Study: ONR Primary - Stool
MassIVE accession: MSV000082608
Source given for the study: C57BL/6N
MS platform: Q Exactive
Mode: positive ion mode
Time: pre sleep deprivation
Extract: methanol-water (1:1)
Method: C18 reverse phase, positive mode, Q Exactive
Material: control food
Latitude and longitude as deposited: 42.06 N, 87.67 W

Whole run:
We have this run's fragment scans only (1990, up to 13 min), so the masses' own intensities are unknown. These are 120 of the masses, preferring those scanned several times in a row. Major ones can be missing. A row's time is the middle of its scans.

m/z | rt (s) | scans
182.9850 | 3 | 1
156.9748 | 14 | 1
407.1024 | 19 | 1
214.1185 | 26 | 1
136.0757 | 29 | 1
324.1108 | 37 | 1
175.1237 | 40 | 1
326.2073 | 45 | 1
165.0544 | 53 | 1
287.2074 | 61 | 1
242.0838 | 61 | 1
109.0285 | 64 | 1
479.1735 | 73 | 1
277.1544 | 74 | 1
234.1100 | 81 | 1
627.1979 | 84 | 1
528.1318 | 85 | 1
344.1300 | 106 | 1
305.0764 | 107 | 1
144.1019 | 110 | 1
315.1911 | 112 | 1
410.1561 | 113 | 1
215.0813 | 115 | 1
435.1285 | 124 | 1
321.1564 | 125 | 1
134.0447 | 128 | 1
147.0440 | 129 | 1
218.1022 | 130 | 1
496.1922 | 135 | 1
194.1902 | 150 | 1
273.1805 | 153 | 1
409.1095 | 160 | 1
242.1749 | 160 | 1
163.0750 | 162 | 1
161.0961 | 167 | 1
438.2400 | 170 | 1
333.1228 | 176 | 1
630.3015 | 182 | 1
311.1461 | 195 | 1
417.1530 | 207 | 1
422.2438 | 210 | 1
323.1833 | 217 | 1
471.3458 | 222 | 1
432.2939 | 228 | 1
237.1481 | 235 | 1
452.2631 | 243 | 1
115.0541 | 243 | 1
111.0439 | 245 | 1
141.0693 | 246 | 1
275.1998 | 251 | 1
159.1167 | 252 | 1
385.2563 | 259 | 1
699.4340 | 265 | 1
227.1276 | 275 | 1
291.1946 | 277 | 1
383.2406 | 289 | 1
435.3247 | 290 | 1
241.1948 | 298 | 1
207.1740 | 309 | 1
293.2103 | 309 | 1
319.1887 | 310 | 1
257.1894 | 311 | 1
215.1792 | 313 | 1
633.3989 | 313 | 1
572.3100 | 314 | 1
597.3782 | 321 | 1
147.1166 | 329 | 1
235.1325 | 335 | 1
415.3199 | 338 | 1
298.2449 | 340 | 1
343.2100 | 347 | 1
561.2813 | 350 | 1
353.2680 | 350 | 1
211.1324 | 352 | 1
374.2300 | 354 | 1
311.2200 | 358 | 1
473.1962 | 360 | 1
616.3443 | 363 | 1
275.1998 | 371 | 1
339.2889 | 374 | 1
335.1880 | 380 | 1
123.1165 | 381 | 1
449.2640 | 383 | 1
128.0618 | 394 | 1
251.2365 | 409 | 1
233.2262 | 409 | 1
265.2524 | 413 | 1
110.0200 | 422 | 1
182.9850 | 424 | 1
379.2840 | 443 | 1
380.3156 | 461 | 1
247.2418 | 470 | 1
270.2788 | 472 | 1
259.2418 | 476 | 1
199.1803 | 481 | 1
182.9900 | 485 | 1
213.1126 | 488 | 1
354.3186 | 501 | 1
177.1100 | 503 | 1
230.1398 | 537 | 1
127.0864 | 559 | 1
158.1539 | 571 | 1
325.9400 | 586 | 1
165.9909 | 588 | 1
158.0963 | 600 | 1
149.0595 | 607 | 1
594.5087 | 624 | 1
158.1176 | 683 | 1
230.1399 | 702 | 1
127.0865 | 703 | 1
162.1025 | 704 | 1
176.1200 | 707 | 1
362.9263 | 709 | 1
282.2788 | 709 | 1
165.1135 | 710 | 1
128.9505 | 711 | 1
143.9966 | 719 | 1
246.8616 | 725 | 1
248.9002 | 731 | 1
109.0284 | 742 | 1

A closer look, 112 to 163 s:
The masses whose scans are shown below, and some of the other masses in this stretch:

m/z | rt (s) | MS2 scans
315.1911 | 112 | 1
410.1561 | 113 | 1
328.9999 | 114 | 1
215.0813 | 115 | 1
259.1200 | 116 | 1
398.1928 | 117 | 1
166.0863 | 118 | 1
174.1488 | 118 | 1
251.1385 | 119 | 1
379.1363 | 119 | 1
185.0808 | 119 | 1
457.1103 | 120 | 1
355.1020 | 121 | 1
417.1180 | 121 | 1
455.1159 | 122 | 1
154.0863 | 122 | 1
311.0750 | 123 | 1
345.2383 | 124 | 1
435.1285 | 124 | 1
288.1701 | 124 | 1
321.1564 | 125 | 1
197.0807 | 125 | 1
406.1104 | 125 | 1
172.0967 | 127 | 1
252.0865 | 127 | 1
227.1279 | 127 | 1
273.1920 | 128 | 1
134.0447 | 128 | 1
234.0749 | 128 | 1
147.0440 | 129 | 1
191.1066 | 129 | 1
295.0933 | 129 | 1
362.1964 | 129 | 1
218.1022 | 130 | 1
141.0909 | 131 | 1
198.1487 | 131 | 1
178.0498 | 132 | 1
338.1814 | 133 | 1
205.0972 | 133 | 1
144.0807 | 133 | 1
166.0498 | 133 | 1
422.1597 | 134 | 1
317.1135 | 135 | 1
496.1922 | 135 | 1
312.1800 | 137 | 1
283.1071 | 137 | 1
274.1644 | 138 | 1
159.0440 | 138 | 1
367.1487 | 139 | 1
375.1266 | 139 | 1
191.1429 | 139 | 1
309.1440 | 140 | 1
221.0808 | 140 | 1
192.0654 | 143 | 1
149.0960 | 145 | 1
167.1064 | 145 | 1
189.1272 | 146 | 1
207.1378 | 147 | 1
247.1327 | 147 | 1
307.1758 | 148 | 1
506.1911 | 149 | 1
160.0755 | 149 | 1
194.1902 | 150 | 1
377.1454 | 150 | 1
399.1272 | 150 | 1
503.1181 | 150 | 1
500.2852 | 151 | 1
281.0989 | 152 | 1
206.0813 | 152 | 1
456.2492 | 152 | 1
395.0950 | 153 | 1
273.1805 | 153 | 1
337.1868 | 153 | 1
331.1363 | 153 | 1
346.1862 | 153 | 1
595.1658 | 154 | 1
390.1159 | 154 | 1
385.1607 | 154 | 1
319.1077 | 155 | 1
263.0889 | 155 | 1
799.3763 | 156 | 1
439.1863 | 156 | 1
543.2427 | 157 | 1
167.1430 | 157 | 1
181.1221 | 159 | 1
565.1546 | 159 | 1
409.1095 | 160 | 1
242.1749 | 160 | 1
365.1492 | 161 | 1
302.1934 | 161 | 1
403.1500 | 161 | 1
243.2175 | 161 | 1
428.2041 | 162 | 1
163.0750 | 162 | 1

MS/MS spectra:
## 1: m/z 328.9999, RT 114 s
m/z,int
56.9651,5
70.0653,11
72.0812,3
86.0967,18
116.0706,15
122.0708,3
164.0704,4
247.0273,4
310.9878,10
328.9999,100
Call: Low-mass fragments fit 122.0708 C6H8N3+, 116.0706 C5H10NO2+, 86.0967 C5H12N+, 72.0812 C4H10N+, 70.0653 C4H8N+. Tentative formulas, best first: C13H12Cl2N2O2P+ 0.13. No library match.

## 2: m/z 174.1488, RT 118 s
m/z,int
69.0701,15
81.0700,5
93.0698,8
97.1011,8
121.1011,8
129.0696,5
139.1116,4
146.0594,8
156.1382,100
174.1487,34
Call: [M+H]+ of C9H19NO2; best candidate, uncertain: 9-aminononanoic acid, NCCCCCCCCC(=O)O. Estimated probability 0.66.
Fragment ions:
69.0701 C5H9+ (loss of C4H11NO2)
81.0700 C6H9+
93.0698 C7H9+
97.1011 C7H13+ (loss of C2H7NO2)
121.1011 C9H13+ (loss of 2 H2O + NH3)
139.1116 C9H15O+ (loss of H2O + NH3)
156.1382 C9H18NO+ (loss of H2O)
174.1487 precursor
Possible structures for C9H19NO2 [M+H]+ (probability):
9-aminononanoic acid, NCCCCCCCCC(=O)O (0.66)
none of these (0.34)

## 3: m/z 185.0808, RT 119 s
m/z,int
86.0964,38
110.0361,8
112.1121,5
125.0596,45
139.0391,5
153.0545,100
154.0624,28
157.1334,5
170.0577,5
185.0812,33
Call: Neutral losses: CH4O to 153.0545, C2H4O2 to 125.0596. Low-mass fragments fit 153.0545 C8H9O3+, 139.0391 C7H7O3+, 125.0596 C7H9O2+. No confident formula. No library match.

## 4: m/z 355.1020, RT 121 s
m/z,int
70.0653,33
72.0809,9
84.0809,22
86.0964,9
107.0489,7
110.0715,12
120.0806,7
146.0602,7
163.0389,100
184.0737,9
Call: Low-mass fragments fit 120.0806 C8H10N+, 107.0489 C7H7O+, 86.0964 C5H12N+, 84.0809 C5H10N+, 72.0809 C4H10N+, 70.0653 C4H8N+. No confident formula. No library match.

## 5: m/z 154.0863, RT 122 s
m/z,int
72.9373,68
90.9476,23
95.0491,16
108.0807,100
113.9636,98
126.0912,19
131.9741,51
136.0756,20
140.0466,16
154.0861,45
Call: Ion formula C8H12NO2+; adduct and structure open. This scan alone may not settle the call. Much of the strong signal is not assigned to this ion.

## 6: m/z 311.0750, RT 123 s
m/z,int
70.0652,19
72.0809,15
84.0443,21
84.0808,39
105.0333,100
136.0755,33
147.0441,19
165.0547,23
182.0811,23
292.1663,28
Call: Low-mass fragments fit 136.0755 C8H10NO+, 84.0808 C5H10N+, 84.0443 C4H6NO+, 72.0809 C4H10N+, 70.0652 C4H8N+. No confident formula. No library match.

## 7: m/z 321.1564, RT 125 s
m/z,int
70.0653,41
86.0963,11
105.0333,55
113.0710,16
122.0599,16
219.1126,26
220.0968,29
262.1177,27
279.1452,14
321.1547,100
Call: Neutral losses: C2H2O to 279.1452. Low-mass fragments fit 122.0599 C7H8NO+, 113.0710 C5H9N2O+, 86.0963 C5H12N+, 70.0653 C4H8N+. No confident formula. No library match.

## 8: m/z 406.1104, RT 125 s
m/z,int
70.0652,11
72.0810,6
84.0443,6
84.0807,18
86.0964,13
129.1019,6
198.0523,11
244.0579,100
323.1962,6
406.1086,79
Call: Ion C17H21NNaO9+, likely [M+Na]+ of C17H21NO9; structure open. This scan alone may not settle the call. Estimated probability 0.80.
Fragment ions:
70.0652 C4H8N+
72.0810 C4H10N+
84.0443 C4H6NO+
84.0807 C5H10N+
86.0964 C5H12N+
198.0523 C10H9NNaO2+
244.0579 C11H11NNaO4+ (loss of C6H10O5)
406.1086 precursor

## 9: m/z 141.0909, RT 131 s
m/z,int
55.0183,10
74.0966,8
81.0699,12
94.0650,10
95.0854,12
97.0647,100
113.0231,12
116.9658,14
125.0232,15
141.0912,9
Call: Ion formula C8H13O2+; adduct and structure open. This scan alone may not settle the call. Estimated probability 0.97.
Fragment ions:
55.0183 C3H3O+ (loss of C5H10O)
81.0699 C6H9+ (loss of C2H4O2)
95.0854 C7H11+ (loss of CH2O2)
97.0647 C6H9O+ (loss of C2H4O)
141.0912 precursor

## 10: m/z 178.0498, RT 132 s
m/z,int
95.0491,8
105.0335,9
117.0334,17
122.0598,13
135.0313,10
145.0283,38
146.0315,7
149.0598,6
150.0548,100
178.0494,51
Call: Ion C9H8NO3+, likely [M+H]+ of C9H7NO3; structure open. Estimated probability 0.79.
Fragment ions:
95.0491 C6H7O+ (loss of C3HNO2)
105.0335 C7H5O+ (loss of C2H3NO2)
117.0334 C8H5O+ (loss of CH3NO2)
122.0598 C7H8NO+ (loss of C2O2)
150.0548 C8H8NO2+ (loss of CO)
178.0494 precursor
Possible structures for C9H7NO3 [M+H]+ (probability):
5-Methoxyisatin, COc1ccc2c(c1)C(=O)C(=O)N2 (0.18)
none of these (0.82)

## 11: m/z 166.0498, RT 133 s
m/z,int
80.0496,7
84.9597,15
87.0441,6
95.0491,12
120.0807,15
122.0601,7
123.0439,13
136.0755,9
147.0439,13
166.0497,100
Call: Best ion formula, uncertain: C8H8NO3+. Possibly formed in the source.

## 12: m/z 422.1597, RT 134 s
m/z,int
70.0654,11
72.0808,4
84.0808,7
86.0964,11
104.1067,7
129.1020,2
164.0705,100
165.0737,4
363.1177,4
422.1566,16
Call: Best ion formula, uncertain: C24H24NO6+. This ion alone may not settle the call. Estimated probability 0.58.
Fragment ions:
70.0654 C4H8N+
72.0808 C4H10N+
84.0808 C5H10N+
86.0964 C5H12N+
104.1067 C5H14NO+
164.0705 C9H10NO2+
422.1566 precursor

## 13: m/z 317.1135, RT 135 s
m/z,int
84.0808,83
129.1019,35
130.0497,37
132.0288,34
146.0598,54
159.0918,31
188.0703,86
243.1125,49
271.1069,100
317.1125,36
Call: Neutral losses: C2H2O3 to 243.1125, C5H7NO3 to 188.0703. Tentative formulas, best first: C16H17N2O5+ 0.87. Top candidate: [M+H]+ of C16H16N2O5. Under C16H17N2O5+: assigned ions: 271.1069 C15H15N2O3+, 243.1125 C14H15N2O2+, 188.0703 C11H10NO2+, 159.0918 C10H11N2+, 146.0598 C9H8NO+, 132.0288 C4H6NO4+, 130.0497 C5H8NO3+, 84.0808 C5H10N+. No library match.

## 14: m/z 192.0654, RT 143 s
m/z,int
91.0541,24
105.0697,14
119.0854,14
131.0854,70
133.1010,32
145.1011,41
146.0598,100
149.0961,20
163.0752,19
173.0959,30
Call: Ion formula C10H10NO3+; adduct and structure open. This scan alone may not settle the call.

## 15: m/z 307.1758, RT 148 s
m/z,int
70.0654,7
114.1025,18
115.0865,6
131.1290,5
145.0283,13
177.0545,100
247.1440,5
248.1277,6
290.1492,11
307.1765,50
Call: [M+H]+ of C15H22N4O3. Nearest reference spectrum Feruloyl agmatine, COc1cc(C=CC(=O)NCCCCN=C(N)N)ccc1O; the fit is partial, so an isomer is as likely.
Fragment ions:
114.1025 C5H12N3+ (loss of C10H11NO3)
131.1290 C5H15N4+ (loss of C10H8O3)
145.0283 C9H5O2+ (loss of C6H18N4O)
177.0545 C10H9O3+ (loss of C5H14N4)
307.1765 precursor

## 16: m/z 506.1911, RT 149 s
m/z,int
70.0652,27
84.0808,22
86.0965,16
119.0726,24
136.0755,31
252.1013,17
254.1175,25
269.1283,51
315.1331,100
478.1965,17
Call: Ion C27H28N3O7+, likely [M+H]+ of C27H27N3O7; structure open. Estimated probability 0.86.
Fragment ions:
70.0652 C4H8N+
84.0808 C5H10N+
86.0965 C5H12N+
119.0726 C8H9N+•
136.0755 C8H10NO+
252.1013 C16H14NO2+
254.1175 C16H16NO2+
269.1283 C16H17N2O2+
315.1331 C17H19N2O4+ (loss of C10H9NO3)
478.1965 C26H28N3O6+ (loss of CO)

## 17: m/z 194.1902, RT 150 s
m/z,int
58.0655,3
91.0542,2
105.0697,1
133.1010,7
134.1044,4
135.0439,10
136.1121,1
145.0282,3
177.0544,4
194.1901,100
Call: Low-mass fragments fit 136.1121 C9H14N+, 58.0655 C3H8N+. No confident formula. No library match.

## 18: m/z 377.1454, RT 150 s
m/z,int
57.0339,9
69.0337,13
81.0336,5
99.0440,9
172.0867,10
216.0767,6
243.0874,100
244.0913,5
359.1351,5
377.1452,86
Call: Level 2: Riboflavin | C17H20N4O6 | [M+H]+ | Cc1cc2nc3c(=O)[nH]c(=O)nc-3n(CC(O)C(O)C(O)CO)c2cc1C.
Fragment ions:
57.0339 C3H5O+
69.0337 C4H5O+
81.0336 C5H5O+
99.0440 C5H7O2+
172.0867 C10H10N3+
216.0767 C11H10N3O2+ (loss of C6H11NO4)
243.0874 C12H11N4O2+ (piece *n1c2nc(=O)[nH]c(=O)c-2nc2cc(C)c(C)cc21)
359.1351 C17H19N4O5+ (loss of H2O)
377.1452 precursor

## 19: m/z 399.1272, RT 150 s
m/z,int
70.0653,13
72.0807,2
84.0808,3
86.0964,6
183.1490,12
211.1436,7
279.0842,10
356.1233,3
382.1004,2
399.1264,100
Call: Comes out with scan 18, and together they fit one molecule, C17H20N4O6, as [M+H]+ there and [M+Na]+ here. [M+Na]+ of C17H20N4O6, probably Riboflavin, Cc1cc2nc3c(=O)[nH]c(=O)nc-3n(CC(O)C(O)C(O)CO)c2cc1C. Estimated probability 0.73.
Fragment ions:
70.0653 C4H8N+
72.0807 C4H10N+
84.0808 C5H10N+
86.0964 C5H12N+
382.1004 C17H17N3NaO6+ (loss of NH3)
399.1264 precursor
Possible structures for C17H20N4O6 [M+Na]+ (probability):
Riboflavin, Cc1cc2nc3c(=O)[nH]c(=O)nc-3n(CC(O)C(O)C(O)CO)c2cc1C (0.73)
none of these (0.27)

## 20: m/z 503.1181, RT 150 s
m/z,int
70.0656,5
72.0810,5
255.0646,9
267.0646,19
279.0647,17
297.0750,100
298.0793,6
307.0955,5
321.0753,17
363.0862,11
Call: [M+H]+ of C24H22O12; best candidate, uncertain: O=C(O)CC(=O)OCC1OC(c2c(O)ccc3c(=O)c(-c4ccc(O)cc4)coc23)C(O)C(O)C1O. Estimated probability 0.53.
Fragment ions:
255.0646 C15H11O4+
267.0646 C16H11O4+
279.0647 C17H11O4+
297.0750 C17H13O5+
307.0955 C19H15O4+ (loss of C5H8O8)
321.0753 C19H13O5+ (loss of C5H10O7)
363.0862 C21H15O6+ (loss of C3H8O6)
Possible structures for C24H22O12 [M+H]+ (probability):
O=C(O)CC(=O)OCC1OC(c2c(O)ccc3c(=O)c(-c4ccc(O)cc4)coc23)C(O)C(O)C1O (0.53)
none of these (0.47)

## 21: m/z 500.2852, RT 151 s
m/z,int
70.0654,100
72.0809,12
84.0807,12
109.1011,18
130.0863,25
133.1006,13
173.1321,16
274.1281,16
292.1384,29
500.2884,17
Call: Tentative formulas, best first: C25H42NO9+ 0.82. Under C25H42NO9+: fragments: 292.1384 C12H22NO7+, 274.1281 C12H20NO6+, 173.1321 C13H17+, 133.1006 C10H13+, 109.1011 C8H13+. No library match.

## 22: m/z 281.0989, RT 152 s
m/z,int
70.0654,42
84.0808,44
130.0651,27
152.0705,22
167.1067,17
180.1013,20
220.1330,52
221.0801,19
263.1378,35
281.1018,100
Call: Low-mass fragments fit 152.0705 C8H10NO2+, 130.0651 C9H8N+, 70.0654 C4H8N+. No confident formula. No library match.

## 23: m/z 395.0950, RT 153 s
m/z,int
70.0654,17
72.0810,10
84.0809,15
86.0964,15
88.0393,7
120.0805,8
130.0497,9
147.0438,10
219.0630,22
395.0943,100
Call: Neutral losses: C6H8O6 to 219.0630. Low-mass fragments fit 130.0497 C5H8NO3+, 120.0805 C8H10N+, 88.0393 C3H6NO2+, 86.0964 C5H12N+, 84.0809 C5H10N+, 72.0810 C4H10N+, 70.0654 C4H8N+. No confident formula. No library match.

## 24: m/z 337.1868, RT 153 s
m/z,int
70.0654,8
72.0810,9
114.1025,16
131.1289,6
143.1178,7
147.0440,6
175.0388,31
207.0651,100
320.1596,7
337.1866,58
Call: Likely Sinapoylagmatine, COc1cc(C=CC(=O)NCCCCN=C(N)N)cc(OC)c1O or a close isomer (C16H24N4O4, [M+H]+). Estimated probability 0.90.
Fragment ions:
70.0654 C4H8N+
72.0810 C4H10N+
114.1025 C5H12N3+
131.1289 C5H15N4+
143.1178 C7H15N2O+ (loss of C9H10N2O3)
147.0440 C9H7O2+ (loss of C7H18N4O2)
175.0388 C10H7O3+ (loss of C6H18N4O)
207.0651 C11H11O4+ (loss of C5H14N4)
320.1596 C16H22N3O4+ (loss of NH3)
337.1866 precursor
Possible structures for C16H24N4O4 [M+H]+ (probability):
Sinapoylagmatine, COc1cc(C=CC(=O)NCCCCN=C(N)N)cc(OC)c1O (0.33)
none of these (0.67)

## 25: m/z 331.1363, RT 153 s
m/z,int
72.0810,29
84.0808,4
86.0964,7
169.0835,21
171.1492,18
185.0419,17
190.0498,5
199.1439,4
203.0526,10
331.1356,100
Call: Neutral losses: C6H10O5 to 169.0835. Low-mass fragments fit 86.0964 C5H12N+, 84.0808 C5H10N+, 72.0810 C4H10N+. No confident formula. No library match.

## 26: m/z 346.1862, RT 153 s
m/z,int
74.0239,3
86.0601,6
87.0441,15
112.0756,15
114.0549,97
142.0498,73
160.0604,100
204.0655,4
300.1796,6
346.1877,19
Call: Low-mass fragments fit 142.0498 C6H8NO3+, 114.0549 C5H8NO2+, 112.0756 C6H10NO+, 87.0441 C4H7O2+, 86.0601 C4H8NO+. No confident formula. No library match.

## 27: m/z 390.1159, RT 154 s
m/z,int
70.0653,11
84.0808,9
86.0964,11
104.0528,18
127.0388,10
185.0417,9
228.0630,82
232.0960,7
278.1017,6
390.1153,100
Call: Neutral losses: C6H10O5 to 228.0630. Low-mass fragments fit 127.0388 C6H7O3+, 86.0964 C5H12N+, 84.0808 C5H10N+, 70.0653 C4H8N+. No confident formula. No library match.

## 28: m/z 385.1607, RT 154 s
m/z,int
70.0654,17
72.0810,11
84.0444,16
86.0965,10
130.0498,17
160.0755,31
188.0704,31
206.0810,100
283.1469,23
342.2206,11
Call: Tentative formulas, best first: C18H29N2O3S2+ 0.51; C17H25N2O8+ 0.13. Top candidate: [M+H]+ of C18H28N2O3S2. Under C18H29N2O3S2+: peaks explained: 283.1469 C14H23N2O2S+, 206.0810 C11H12NO3+, 188.0704 C11H10NO2+, 160.0755 C10H10NO+, 130.0498 C5H8NO3+, 86.0965 C5H12N+, 84.0444 C4H6NO+, 72.0810 C4H10N+, 70.0654 C4H8N+. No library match. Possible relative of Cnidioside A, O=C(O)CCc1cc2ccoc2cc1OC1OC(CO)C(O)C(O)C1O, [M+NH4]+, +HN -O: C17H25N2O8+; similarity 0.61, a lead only.

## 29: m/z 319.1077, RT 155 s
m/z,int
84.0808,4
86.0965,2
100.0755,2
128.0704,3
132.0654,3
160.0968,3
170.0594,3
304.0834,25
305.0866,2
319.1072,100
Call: Low-mass fragments fit 160.0968 C7H14NO3+, 132.0654 C5H10NO3+, 128.0704 C6H10NO2+, 100.0755 C5H10NO+, 86.0965 C5H12N+, 84.0808 C5H10N+. Tentative formulas, best first: C19H15N2O3+ 0.33. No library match.

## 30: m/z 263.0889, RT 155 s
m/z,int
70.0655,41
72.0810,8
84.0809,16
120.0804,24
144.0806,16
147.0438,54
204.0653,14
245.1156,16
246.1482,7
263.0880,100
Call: Low-mass fragments fit 144.0806 C10H10N+, 120.0804 C8H10N+, 84.0809 C5H10N+, 72.0810 C4H10N+, 70.0655 C4H8N+. No confident formula. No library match.

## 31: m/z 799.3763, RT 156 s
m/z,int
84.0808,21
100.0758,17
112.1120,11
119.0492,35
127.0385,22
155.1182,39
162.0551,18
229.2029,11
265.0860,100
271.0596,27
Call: Low-mass fragments fit 155.1182 C8H15N2O+, 112.1120 C7H14N+, 100.0758 C5H10NO+, 84.0808 C5H10N+. No confident formula. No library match.

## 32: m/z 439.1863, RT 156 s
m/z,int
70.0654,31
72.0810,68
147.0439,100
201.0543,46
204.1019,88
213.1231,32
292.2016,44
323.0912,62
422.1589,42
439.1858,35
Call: Best ion formula, uncertain: C24H27N2O6+. This scan alone may not settle the call. Estimated probability 0.80.
Fragment ions:
70.0654 C4H8N+
72.0810 C4H10N+
147.0439 C9H7O2+
201.0543 C12H9O3+
204.1019 C12H14NO2+
213.1231 C10H17N2O3+
323.0912 C19H15O5+ (loss of C5H12N2O)
422.1589 C24H24NO6+ (loss of NH3)
439.1858 precursor

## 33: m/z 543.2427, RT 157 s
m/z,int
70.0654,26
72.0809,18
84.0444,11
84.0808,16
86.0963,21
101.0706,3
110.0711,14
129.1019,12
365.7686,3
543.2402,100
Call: Low-mass fragments fit 110.0711 C5H8N3+, 101.0706 C4H9N2O+, 86.0963 C5H12N+, 84.0808 C5H10N+, 84.0444 C4H6NO+, 72.0809 C4H10N+, 70.0654 C4H8N+. No confident formula. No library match.

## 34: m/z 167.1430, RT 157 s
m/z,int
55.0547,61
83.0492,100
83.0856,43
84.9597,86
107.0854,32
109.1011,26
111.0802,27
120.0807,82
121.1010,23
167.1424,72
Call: Neutral losses: C2H6O to 121.1010, C4H8 to 111.0802. Low-mass fragments fit 121.1010 C9H13+, 111.0802 C7H11O+, 109.1011 C8H13+, 107.0854 C8H11+, 83.0856 C6H11+, 83.0492 C5H7O+, 55.0547 C4H7+. No confident formula. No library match.

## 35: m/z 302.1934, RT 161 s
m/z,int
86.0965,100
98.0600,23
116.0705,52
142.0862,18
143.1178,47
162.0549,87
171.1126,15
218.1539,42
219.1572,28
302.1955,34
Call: Low-mass fragments fit 143.1178 C7H15N2O+, 98.0600 C5H8NO+, 86.0965 C5H12N+. No confident formula. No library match.

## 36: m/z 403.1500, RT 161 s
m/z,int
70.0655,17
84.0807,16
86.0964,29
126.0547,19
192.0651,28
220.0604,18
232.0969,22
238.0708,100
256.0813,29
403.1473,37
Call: Low-mass fragments fit 126.0547 C6H8NO2+, 86.0964 C5H12N+, 84.0807 C5H10N+, 70.0655 C4H8N+. Tentative formulas, best first: C20H23N2O7+ 0.35. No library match.

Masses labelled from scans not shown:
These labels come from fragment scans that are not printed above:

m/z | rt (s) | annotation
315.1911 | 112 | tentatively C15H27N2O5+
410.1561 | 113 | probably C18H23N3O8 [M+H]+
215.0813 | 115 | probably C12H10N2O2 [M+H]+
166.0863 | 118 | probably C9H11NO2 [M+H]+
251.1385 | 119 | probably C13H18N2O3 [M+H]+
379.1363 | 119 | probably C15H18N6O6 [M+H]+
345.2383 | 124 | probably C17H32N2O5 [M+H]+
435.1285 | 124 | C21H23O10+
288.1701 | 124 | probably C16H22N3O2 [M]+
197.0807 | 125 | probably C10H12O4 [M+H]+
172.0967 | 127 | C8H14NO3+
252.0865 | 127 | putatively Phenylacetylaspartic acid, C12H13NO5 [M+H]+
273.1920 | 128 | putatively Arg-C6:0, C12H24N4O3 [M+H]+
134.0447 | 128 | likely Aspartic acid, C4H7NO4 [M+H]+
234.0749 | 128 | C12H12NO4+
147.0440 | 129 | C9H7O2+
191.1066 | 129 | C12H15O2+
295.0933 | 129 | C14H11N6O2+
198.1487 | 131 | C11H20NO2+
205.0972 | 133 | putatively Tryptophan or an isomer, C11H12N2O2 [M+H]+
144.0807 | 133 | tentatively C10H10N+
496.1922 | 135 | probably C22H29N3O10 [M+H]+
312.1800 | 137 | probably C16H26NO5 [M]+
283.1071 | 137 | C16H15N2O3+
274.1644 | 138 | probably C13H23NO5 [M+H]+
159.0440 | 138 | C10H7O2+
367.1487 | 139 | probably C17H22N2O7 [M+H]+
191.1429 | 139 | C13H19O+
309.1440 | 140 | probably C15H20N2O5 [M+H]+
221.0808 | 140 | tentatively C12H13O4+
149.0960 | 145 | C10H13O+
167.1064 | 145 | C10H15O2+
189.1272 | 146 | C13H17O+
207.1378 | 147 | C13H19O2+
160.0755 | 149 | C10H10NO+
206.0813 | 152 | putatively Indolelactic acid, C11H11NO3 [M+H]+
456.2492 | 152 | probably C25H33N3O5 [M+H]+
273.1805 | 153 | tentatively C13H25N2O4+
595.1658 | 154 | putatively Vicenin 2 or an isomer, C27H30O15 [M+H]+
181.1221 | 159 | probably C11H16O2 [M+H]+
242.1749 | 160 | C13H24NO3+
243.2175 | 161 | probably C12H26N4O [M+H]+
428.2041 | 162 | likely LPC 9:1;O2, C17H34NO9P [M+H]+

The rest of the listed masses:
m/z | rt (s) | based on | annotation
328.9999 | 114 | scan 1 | no label
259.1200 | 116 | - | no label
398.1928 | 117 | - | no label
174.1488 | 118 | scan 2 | tentatively 9-aminononanoic acid, C9H19NO2 [M+H]+
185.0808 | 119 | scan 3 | no label
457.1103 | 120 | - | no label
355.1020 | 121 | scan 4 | no label
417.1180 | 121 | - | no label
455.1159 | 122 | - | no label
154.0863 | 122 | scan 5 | probably C8H12NO2+ (the spectrum may be mixed)
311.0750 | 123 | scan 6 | no label
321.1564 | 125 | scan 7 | no label
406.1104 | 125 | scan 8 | probably C17H21NO9 [M+Na]+
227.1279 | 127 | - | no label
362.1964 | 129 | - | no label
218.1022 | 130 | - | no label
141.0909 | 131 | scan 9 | probably C8H13O2+
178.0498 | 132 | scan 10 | probably C9H7NO3 [M+H]+
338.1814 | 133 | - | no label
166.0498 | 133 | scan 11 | tentatively C8H8NO3+
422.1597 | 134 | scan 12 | tentatively C24H24NO6+
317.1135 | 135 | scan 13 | no label
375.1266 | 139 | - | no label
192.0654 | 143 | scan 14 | probably C10H10NO3+
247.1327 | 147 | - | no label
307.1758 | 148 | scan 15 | tentatively Feruloyl agmatine or an isomer, C15H22N4O3 [M+H]+
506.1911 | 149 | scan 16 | probably C27H27N3O7 [M+H]+
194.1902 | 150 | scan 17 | no label
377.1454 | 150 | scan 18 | putatively Riboflavin, C17H20N4O6 [M+H]+
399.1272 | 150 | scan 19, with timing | probably [M+Na]+ of the molecule that gives 377.1454 (putatively Riboflavin)
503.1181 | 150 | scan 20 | tentatively O=C(O)CC(=O)OCC1OC(c2c(O)ccc3c(=O)c(-c4ccc(O)cc4)coc23)C(O)C(O)C1O, C24H22O12 [M+H]+
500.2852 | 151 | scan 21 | no label
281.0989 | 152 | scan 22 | no label
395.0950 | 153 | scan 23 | no label
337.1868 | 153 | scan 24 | likely Sinapoylagmatine or an isomer, C16H24N4O4 [M+H]+
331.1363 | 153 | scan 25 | no label
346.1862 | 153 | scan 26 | no label
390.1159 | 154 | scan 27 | no label
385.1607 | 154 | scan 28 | no label
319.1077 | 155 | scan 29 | no label
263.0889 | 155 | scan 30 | no label
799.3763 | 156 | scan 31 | no label
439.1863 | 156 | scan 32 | tentatively C24H27N2O6+
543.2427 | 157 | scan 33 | no label
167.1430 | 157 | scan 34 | no label
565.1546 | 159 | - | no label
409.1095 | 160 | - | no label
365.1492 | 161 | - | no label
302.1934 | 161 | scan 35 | no label
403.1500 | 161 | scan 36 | no label
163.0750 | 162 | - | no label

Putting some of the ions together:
- At 150 s, 2 masses probably come from one molecule, putatively Riboflavin (C17H20N4O6): 377.1454 [M+H]+ and 399.1272 [M+Na]+.